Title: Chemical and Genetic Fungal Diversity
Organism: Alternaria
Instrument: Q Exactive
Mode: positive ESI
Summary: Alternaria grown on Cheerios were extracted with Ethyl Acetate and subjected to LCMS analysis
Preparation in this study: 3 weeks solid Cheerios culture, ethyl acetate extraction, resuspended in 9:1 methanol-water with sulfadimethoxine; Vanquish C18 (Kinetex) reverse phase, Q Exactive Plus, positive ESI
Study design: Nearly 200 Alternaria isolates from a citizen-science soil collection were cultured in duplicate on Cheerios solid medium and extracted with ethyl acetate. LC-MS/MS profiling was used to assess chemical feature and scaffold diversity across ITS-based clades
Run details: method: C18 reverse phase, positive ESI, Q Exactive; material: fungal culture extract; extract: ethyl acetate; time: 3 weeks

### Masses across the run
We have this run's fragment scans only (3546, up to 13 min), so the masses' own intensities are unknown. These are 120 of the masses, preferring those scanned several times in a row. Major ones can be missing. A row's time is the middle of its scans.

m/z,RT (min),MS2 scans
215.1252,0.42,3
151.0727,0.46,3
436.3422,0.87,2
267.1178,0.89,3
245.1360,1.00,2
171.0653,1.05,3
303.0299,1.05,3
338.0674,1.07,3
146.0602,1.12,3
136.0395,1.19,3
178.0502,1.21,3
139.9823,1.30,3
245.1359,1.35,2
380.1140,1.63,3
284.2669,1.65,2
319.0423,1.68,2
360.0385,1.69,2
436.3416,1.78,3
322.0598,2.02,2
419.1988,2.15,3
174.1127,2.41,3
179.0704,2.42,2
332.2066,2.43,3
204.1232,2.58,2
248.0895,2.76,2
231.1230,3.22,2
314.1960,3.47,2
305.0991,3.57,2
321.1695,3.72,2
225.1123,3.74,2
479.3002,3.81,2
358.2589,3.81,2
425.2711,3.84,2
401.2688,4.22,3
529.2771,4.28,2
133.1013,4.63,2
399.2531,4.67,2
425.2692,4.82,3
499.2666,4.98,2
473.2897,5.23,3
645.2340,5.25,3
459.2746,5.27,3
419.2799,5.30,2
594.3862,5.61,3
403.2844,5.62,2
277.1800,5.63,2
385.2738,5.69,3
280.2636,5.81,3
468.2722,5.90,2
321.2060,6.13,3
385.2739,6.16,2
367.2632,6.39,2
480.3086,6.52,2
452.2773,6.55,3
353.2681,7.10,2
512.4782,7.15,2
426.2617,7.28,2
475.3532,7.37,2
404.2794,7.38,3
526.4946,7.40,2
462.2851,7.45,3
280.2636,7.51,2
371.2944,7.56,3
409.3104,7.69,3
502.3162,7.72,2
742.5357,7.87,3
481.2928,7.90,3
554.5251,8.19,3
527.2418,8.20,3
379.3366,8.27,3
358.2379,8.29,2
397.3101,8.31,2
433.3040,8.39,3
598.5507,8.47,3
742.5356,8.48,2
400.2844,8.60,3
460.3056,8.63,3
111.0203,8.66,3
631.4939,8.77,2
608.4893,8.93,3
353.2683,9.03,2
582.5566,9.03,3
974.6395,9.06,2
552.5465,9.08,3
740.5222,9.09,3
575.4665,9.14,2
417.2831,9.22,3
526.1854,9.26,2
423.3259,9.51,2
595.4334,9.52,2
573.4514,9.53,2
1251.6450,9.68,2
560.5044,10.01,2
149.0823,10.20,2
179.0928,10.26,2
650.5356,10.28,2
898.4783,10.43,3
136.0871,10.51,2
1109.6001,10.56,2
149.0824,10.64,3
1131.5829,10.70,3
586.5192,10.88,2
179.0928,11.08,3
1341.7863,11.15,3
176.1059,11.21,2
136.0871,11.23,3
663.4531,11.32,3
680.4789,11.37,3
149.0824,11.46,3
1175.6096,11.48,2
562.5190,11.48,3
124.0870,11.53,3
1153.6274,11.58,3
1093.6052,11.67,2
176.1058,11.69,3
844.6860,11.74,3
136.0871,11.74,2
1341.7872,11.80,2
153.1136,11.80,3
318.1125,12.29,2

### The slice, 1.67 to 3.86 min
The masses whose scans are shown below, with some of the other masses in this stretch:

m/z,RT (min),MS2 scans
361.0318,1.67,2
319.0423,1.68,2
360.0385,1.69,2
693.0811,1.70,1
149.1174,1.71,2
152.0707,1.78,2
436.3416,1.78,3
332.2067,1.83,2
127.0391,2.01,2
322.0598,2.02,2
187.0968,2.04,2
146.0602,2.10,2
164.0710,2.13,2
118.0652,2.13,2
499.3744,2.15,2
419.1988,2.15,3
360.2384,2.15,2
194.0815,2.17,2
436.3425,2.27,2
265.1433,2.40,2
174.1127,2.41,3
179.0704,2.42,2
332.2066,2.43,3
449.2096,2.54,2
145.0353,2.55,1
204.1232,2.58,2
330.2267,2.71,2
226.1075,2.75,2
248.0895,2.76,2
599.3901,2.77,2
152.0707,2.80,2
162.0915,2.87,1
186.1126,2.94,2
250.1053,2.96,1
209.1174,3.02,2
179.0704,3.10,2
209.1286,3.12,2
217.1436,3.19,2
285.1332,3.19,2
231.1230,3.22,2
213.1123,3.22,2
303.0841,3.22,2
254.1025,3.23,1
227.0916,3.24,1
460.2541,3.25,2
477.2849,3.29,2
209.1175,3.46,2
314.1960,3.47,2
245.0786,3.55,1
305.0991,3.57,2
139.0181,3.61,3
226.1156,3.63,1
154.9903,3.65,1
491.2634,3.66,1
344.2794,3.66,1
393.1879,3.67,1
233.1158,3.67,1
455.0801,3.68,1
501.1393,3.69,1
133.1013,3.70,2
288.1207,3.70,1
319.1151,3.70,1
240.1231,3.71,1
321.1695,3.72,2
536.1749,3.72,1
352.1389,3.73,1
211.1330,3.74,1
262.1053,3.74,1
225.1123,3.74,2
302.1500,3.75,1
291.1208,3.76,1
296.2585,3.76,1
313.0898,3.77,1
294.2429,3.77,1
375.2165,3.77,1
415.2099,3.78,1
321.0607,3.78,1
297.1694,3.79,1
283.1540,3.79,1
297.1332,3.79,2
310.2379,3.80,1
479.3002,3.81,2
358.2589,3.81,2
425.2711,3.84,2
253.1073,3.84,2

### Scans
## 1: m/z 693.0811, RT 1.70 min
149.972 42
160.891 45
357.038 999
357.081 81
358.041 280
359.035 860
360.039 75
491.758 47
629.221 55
Formula candidates: C29H22N2NaO17+, score 0.09.

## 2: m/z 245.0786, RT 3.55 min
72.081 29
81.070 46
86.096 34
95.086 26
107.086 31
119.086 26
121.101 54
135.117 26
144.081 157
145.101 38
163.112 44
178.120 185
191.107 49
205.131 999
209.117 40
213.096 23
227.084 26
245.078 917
Best ion formula, uncertain: C12H14NaO4+. Some main peaks are unassigned, so the spectrum may be mixed.

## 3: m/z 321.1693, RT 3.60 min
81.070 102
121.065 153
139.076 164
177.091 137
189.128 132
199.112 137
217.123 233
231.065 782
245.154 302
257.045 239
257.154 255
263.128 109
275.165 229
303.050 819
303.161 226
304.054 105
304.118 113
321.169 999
The ion is C18H25O5+. This scan alone may not settle the call.

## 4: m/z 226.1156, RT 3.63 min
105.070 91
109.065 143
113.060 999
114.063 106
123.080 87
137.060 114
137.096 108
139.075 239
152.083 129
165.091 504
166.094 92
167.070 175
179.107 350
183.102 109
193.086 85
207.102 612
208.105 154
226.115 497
C12H17O4+; most likely C12H16O4 as [M+H]+. No structure assigned. The selected precursor is its M+1 isotope peak. (p = 0.90)

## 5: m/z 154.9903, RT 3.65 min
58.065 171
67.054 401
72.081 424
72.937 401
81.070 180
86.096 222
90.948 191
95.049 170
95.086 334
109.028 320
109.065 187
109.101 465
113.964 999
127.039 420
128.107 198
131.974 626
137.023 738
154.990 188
Reads as iron adduct ion (FeC4H7N2O+). (p = 0.93)

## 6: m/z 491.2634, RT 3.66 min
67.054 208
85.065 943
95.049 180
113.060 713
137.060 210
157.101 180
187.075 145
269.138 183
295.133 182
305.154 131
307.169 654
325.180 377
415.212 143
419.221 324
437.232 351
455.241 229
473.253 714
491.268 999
Neutral losses: H2O to 473.253, 3 H2O to 437.232. Fragments with one fitting formula: 157.101 C12H13+, 113.060 C6H9O2+, 95.049 C6H7O+, 85.065 C5H9O+, 67.054 C5H7+.

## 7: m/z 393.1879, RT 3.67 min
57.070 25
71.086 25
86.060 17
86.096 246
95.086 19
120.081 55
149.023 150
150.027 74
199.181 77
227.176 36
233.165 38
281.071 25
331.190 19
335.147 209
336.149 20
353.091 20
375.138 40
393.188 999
Fragments with one fitting formula: 120.081 C8H10N+, 95.086 C7H11+, 86.096 C5H12N+, 86.060 C4H8NO+, 71.086 C5H11+, 57.070 C4H9+.

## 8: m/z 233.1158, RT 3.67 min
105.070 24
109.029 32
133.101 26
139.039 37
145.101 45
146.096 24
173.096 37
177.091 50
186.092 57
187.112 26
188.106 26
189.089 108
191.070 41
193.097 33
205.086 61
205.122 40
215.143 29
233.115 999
Neutral losses: CO to 205.122, C3H6 to 191.070. Fragments with one fitting formula: 145.101 C11H13+, 139.039 C7H7O3+, 133.101 C10H13+, 109.029 C6H5O2+, 105.070 C8H9+.

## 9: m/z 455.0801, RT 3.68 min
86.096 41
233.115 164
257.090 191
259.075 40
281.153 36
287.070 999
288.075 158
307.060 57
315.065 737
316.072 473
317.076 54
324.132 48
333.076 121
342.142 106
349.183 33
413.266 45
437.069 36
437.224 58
Not annotated.

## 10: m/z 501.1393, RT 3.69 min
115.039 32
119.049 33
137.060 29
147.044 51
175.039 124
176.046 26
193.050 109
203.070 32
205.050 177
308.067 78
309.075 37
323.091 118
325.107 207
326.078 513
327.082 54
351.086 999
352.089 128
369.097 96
C25H25O11+; most likely C25H24O11 as [M+H]+. No structure assigned. (p = 0.75).
Fragment ions: 369.097 = C20H17O7+ | 351.086 = C20H15O6+ | 326.078 = C18H14O6+• | 325.107 = C19H17O5+ | 323.091 = C19H15O5+ | 205.050 = C11H9O4+ | 193.050 = C10H9O4+ | 175.039 = C10H7O3+ | 147.044 = C9H7O2+

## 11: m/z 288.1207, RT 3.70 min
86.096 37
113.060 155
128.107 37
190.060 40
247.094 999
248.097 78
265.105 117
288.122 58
Best ion formula, uncertain: C14H19NNaO4+. This ion alone may not settle the call. (p = 0.69).
Fragment ions: 288.122 = C14H19NNaO4+ precursor | 247.094 = C12H16NaO4+ (C2H3N lost) | 113.060 = C6H9O2+

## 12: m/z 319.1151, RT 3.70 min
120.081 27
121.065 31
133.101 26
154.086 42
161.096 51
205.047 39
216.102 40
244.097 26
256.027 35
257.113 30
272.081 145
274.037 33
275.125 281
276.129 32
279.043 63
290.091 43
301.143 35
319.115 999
C15H20NaO6+; most likely C15H20O6 as [M+Na]+. No structure assigned.

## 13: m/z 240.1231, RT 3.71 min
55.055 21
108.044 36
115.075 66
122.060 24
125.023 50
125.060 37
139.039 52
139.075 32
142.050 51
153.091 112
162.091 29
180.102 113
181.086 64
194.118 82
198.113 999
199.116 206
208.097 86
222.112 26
C12H18NO4+; most likely C12H17NO4 as [M+H]+. No structure assigned. (p = 0.96).
Fragment ions: 208.097 = C11H14NO3+ (CH4O lost) | 198.113 = C10H16NO3+ (C2H2O lost) | 194.118 = C11H16NO2+ (CH2O2 lost) | 181.086 = C10H13O3+ (C2H5NO lost) | 180.102 = C10H14NO2+ (C2H4O2 lost) | 153.091 = C9H13O2+ (C3H5NO2 lost) | 142.050 = C6H8NO3+ (C6H10O lost) | 139.039 = C7H7O3+ | 125.023 = C6H5O3+ | 115.075 = C6H11O2+

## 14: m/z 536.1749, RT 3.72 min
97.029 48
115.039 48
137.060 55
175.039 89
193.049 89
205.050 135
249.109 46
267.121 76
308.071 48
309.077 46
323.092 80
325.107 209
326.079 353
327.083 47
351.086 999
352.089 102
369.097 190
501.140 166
C25H30NO12+; most likely C25H26O12 as [M+NH4]+. No structure assigned.

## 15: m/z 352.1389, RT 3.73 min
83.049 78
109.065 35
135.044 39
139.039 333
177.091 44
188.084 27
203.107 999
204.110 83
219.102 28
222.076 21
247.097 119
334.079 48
Best ion formula, uncertain: C17H22NO7+. (p = 0.63).
Fragment ions: 247.097 = C14H15O4+ | 203.107 = C13H15O2+ | 177.091 = C11H13O2+ | 139.039 = C7H7O3+ | 83.049 = C5H7O+

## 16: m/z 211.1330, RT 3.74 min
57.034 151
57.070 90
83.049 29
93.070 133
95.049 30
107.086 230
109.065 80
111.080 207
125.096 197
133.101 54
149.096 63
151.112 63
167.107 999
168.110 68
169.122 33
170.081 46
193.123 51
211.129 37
The ion is C12H19O3+. (p = 1.00).
Fragment ions: 193.123 = C12H17O2+ (H2O lost) | 167.107 = C10H15O2+ (C2H4O lost) | 151.112 = C10H15O+ (C2H4O2 lost) | 149.096 = C10H13O+ (C2H6O2 lost) | 133.101 = C10H13+ (C2H6O3 lost) | 125.096 = C8H13O+ (C4H6O2 lost) | 111.080 = C7H11O+ | 109.065 = C7H9O+ | 107.086 = C8H11+ | 93.070 = C7H9+ | 57.070 = C4H9+ | 57.034 = C3H5O+

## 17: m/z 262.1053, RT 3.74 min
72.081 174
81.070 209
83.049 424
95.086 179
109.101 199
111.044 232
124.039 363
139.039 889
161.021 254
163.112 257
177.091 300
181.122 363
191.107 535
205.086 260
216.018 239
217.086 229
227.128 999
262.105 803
Appears at about the same time as scan 13, and the two masses fit one molecule, C12H17NO4, as [M+H]+ there and [M+Na]+ here. That would make the ion C12H17NNaO4+.
Chance of each structure for C12H17NO4 [M+Na]+: Dihydroisoflavipucine, Cc1cc2c(c(=O)[nH]1)OC(C(O)CC(C)C)O2: 0.12 | something else: 0.88
Fragment ions: 262.105 = C12H17NNaO4+ precursor | 205.086 = C12H13O3+ | 191.107 = C12H15O2+ (H2NNaO2 lost) | 181.122 = C11H17O2+ (CNNaO2 lost) | 177.091 = C11H13O2+ (CH4NNaO2 lost) | 163.112 = C11H15O+ (CH2NNaO3 lost) | 161.021 = C7H6NaO3+ | 139.039 = C7H7O3+ | 124.039 = C6H6NO2+ | 111.044 = C6H7O2+ | 109.101 = C8H13+ | 95.086 = C7H11+ | 83.049 = C5H7O+ | 81.070 = C6H9+ | 72.081 = C4H10N+

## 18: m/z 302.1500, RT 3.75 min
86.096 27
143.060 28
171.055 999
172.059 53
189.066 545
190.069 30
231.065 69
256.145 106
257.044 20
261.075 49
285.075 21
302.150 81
C16H20N3O3+; most likely C16H19N3O3 as [M+H]+. No structure assigned. (p = 0.98). Class: Carboxylic acids and derivatives.
Fragment ions: 302.150 = C16H20N3O3+ precursor | 256.145 = C15H18N3O+ (CH2O2 lost) | 189.066 = C10H9N2O2+ | 171.055 = C10H7N2O+

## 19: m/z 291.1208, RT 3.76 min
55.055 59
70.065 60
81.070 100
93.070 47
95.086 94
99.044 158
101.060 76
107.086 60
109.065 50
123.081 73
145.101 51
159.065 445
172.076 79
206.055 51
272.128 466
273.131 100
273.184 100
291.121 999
Fragments with one fitting formula: 159.065 C7H11O4+, 145.101 C11H13+, 123.081 C8H11O+, 109.065 C7H9O+, 107.086 C8H11+, 101.060 C5H9O2+, 99.044 C5H7O2+, 95.086 C7H11+, 93.070 C7H9+, 81.070 C6H9+, 70.065 C4H8N+, 55.055 C4H7+.

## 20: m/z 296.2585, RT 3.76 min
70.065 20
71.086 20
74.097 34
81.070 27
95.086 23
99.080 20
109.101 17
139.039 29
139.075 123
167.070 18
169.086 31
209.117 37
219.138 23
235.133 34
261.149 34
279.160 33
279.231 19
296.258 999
The ion is C18H34NO2+. (p = 0.99).
Fragment ions: 296.258 = C18H34NO2+ precursor | 139.075 = C8H11O2+ | 109.101 = C8H13+ | 99.080 = C6H11O+ | 95.086 = C7H11+ | 81.070 = C6H9+ | 71.086 = C5H11+

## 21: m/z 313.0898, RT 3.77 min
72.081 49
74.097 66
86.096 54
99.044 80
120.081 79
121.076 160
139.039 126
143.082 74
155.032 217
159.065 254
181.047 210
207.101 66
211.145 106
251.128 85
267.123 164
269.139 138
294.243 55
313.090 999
Neutral losses: C5H8O4 to 181.047. Fragments with one fitting formula: 159.065 C7H11O4+, 143.082 C6H11N2O2+, 139.039 C7H7O3+, 121.076 C7H9N2+, 120.081 C8H10N+, 99.044 C5H7O2+, 86.096 C5H12N+, 74.097 C4H12N+, 72.081 C4H10N+.

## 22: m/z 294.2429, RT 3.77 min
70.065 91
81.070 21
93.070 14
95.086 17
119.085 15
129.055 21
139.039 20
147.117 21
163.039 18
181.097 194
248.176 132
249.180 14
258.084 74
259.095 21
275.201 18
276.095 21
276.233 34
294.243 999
Best ion formula, uncertain: C18H32NO2+.

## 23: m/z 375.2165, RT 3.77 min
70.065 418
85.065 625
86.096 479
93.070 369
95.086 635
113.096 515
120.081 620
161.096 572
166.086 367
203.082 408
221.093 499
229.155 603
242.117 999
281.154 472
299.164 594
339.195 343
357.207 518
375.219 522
Neutral losses: H2O to 357.207, 2 H2O to 339.195. Fragments with one fitting formula: 166.086 C9H12NO2+, 120.081 C8H10N+, 113.096 C7H13O+, 95.086 C7H11+, 93.070 C7H9+, 86.096 C5H12N+, 85.065 C5H9O+, 70.065 C4H8N+.

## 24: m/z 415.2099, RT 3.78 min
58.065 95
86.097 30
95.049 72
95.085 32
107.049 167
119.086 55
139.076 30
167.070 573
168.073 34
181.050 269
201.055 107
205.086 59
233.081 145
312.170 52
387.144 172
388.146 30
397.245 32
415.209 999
Fragments with one fitting formula: 139.076 C8H11O2+, 119.086 C9H11+, 107.049 C7H7O+, 95.085 C7H11+, 95.049 C6H7O+, 86.097 C5H12N+, 58.065 C3H8N+.

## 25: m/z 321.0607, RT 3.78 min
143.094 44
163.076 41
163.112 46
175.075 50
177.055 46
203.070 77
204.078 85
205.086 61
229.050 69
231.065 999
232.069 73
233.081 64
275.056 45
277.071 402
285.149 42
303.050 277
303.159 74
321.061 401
Tentatively alternarian acid, COc1cc(O)c(C(=O)O)c(-c2c(C)cc(C(=O)O)oc2=O)c1 or a related isomer (C15H12O8, [M+H]+). (p = 0.54).
Chance of each structure for C15H12O8 [M+H]+: alternarian acid, COc1cc(O)c(C(=O)O)c(-c2c(C)cc(C(=O)O)oc2=O)c1: 0.10 | Alternatain B, COc1cc(O)c(C(=O)O)c(-c2cc(=O)oc(C(=O)O)c2C)c1: 0.05 | something else: 0.85
Fragment ions: 321.061 = C15H13O8+ precursor | 303.050 = C15H11O7+ (H2O lost) | 277.071 = C14H13O6+ (CO2 lost) | 275.056 = C14H11O6+ (CH2O2 lost) | 233.081 = C13H13O4+ (C2O4 lost) | 231.065 = C13H11O4+ (C2H2O4 lost) | 229.050 = C13H9O4+ (C2H4O4 lost) | 205.086 = C12H13O3+ | 203.070 = C12H11O3+ | 177.055 = C10H9O3+ | 175.075 = C11H11O2+

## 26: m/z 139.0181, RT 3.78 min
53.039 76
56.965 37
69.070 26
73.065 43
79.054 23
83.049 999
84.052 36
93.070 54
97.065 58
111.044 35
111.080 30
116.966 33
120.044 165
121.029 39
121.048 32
Unknown.

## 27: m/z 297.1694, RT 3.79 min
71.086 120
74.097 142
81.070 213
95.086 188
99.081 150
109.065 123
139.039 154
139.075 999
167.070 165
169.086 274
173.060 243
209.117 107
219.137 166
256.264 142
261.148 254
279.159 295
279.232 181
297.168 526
C16H25O5+; most likely C16H24O5 as [M+H]+. No structure assigned. (p = 0.76).
Fragment ions: 297.168 = C16H25O5+ precursor | 279.159 = C16H23O4+ (H2O lost) | 261.148 = C16H21O3+ (2 H2O lost) | 219.137 = C14H19O2+ (C2H6O3 lost) | 209.117 = C12H17O3+ (C4H8O2 lost) | 169.086 = C9H13O3+ | 167.070 = C9H11O3+ | 139.075 = C8H11O2+ | 139.039 = C7H7O3+ | 109.065 = C7H9O+ | 99.081 = C6H11O+ | 95.086 = C7H11+ | 81.070 = C6H9+ | 71.086 = C5H11+

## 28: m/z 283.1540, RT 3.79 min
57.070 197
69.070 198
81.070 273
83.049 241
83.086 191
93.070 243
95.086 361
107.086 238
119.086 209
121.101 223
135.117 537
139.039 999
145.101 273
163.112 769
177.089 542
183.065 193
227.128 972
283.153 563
Fragments with one fitting formula: 163.112 C11H15O+, 145.101 C11H13+, 139.039 C7H7O3+, 135.117 C10H15+, 119.086 C9H11+, 107.086 C8H11+, 95.086 C7H11+, 93.070 C7H9+, 83.086 C6H11+, 83.049 C5H7O+, 81.070 C6H9+, 69.070 C5H9+, 57.070 C4H9+.

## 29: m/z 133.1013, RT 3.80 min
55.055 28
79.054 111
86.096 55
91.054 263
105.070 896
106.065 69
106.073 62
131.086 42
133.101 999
The ion is C10H13+. (p = 1.00).
Fragment ions: 133.101 = C10H13+ precursor | 105.070 = C8H9+ (C2H4 lost) | 91.054 = C7H7+ (C3H6 lost) | 79.054 = C6H7+ (C4H6 lost)

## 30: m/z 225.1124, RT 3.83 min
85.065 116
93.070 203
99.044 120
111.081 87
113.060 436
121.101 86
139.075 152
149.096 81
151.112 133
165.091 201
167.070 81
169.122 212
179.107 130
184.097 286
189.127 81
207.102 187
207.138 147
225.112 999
Best ion formula, uncertain: C12H17O4+. (p = 0.80).
Fragment ions: 225.112 = C12H17O4+ precursor | 207.102 = C12H15O3+ (H2O lost) | 179.107 = C11H15O2+ (CH2O2 lost) | 169.122 = C10H17O2+ (C2O2 lost) | 167.070 = C9H11O3+ (C3H6O lost) | 165.091 = C10H13O2+ (C2H4O2 lost) | 151.112 = C10H15O+ (C2H2O3 lost) | 149.096 = C10H13O+ (C2H4O3 lost) | 139.075 = C8H11O2+ (C4H6O2 lost) | 113.060 = C6H9O2+ | 111.081 = C7H11O+ | 99.044 = C5H7O2+ | 93.070 = C7H9+ | 85.065 = C5H9O+

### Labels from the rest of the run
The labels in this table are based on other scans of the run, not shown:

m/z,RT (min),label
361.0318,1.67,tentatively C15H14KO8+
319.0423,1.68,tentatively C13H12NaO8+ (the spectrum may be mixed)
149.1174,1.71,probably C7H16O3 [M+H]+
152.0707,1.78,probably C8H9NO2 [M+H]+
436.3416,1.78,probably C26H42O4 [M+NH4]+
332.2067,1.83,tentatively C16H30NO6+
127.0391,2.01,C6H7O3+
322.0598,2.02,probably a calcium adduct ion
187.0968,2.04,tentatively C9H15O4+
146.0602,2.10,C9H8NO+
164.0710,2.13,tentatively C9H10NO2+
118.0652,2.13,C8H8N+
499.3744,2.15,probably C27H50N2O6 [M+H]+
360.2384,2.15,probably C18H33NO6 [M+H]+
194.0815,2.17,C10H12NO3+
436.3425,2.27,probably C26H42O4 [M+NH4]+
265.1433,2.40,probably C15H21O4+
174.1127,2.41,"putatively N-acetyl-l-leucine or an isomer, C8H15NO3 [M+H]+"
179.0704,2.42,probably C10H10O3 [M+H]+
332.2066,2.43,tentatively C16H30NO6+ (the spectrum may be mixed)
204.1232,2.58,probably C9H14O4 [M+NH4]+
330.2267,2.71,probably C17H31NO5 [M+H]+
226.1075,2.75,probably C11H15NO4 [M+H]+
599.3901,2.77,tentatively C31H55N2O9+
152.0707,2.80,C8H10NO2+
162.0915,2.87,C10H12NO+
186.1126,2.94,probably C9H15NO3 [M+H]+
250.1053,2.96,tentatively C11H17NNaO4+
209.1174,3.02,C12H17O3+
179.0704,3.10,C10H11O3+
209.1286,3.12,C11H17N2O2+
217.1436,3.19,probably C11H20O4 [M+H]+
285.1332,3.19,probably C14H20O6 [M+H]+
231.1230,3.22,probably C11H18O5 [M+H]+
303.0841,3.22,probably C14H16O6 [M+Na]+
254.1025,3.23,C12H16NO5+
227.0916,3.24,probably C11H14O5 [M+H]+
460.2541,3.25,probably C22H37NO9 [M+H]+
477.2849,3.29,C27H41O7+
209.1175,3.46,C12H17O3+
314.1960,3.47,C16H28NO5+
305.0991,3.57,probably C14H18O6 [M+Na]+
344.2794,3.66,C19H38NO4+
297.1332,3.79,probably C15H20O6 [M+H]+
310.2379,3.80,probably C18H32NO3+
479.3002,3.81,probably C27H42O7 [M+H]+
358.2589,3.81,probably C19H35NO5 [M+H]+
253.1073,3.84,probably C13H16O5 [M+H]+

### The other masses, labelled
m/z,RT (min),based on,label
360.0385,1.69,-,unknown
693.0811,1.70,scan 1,unknown
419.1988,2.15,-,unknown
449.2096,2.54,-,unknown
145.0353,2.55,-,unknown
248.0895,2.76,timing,probably [M+Na]+ of the molecule that gives 226.1075 (C11H15NO4)
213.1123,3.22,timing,probably [M+H-H2O]+ of the molecule that gives 231.1230 (C11H18O5)
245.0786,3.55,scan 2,tentatively C12H14NaO4+ (the spectrum may be mixed)
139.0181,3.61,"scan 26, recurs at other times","unknown (perhaps background, or a peak's tail)"
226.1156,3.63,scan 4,perhaps an isotope peak of C12H17O4+
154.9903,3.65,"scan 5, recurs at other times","probably an iron adduct ion (perhaps background, or a peak's tail)"
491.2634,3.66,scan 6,unknown
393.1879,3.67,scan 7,unknown
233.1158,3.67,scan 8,unknown
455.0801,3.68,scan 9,unknown
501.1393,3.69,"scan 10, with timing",probably [M+H-H2O]+ of the molecule that gives 536.1749 (C25H26O12)
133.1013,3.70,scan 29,C10H13+
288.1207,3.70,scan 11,tentatively C14H19NNaO4+
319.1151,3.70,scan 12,probably C15H20O6 [M+Na]+
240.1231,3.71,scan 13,probably C12H17NO4 [M+H]+
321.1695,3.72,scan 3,probably C18H25O5+
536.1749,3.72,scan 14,probably C25H26O12 [M+NH4]+
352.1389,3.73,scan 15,tentatively C17H22NO7+
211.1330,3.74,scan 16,C12H19O3+
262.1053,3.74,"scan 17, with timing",probably [M+Na]+ of the molecule that gives 240.1231 (C12H17NO4)
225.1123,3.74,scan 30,tentatively C12H17O4+
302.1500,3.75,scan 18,probably C16H19N3O3 [M+H]+
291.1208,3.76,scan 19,unknown
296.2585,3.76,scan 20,C18H34NO2+
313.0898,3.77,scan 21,unknown
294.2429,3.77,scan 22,tentatively C18H32NO2+
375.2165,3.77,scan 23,unknown
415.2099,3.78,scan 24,unknown
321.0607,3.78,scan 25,"tentatively alternarian acid or an isomer, C15H12O8 [M+H]+"
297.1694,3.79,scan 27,probably C16H24O5 [M+H]+
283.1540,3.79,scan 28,unknown
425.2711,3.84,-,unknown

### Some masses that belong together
- At 2.75 min, 2 masses probably come from one molecule, C11H15NO4: 226.1075 [M+H]+ and 248.0895 [M+Na]+.
- At 3.22 min, 2 masses probably come from one molecule, C11H18O5: 231.1230 [M+H]+ and 213.1123 [M+H-H2O]+.
- At 3.71 min, 2 masses probably come from one molecule, C12H17NO4: 240.1231 [M+H]+ and 262.1053 [M+Na]+.
- At 3.72 min, 2 masses probably come from one molecule, C25H26O12: 536.1749 [M+NH4]+ and 501.1393 [M+H-H2O]+.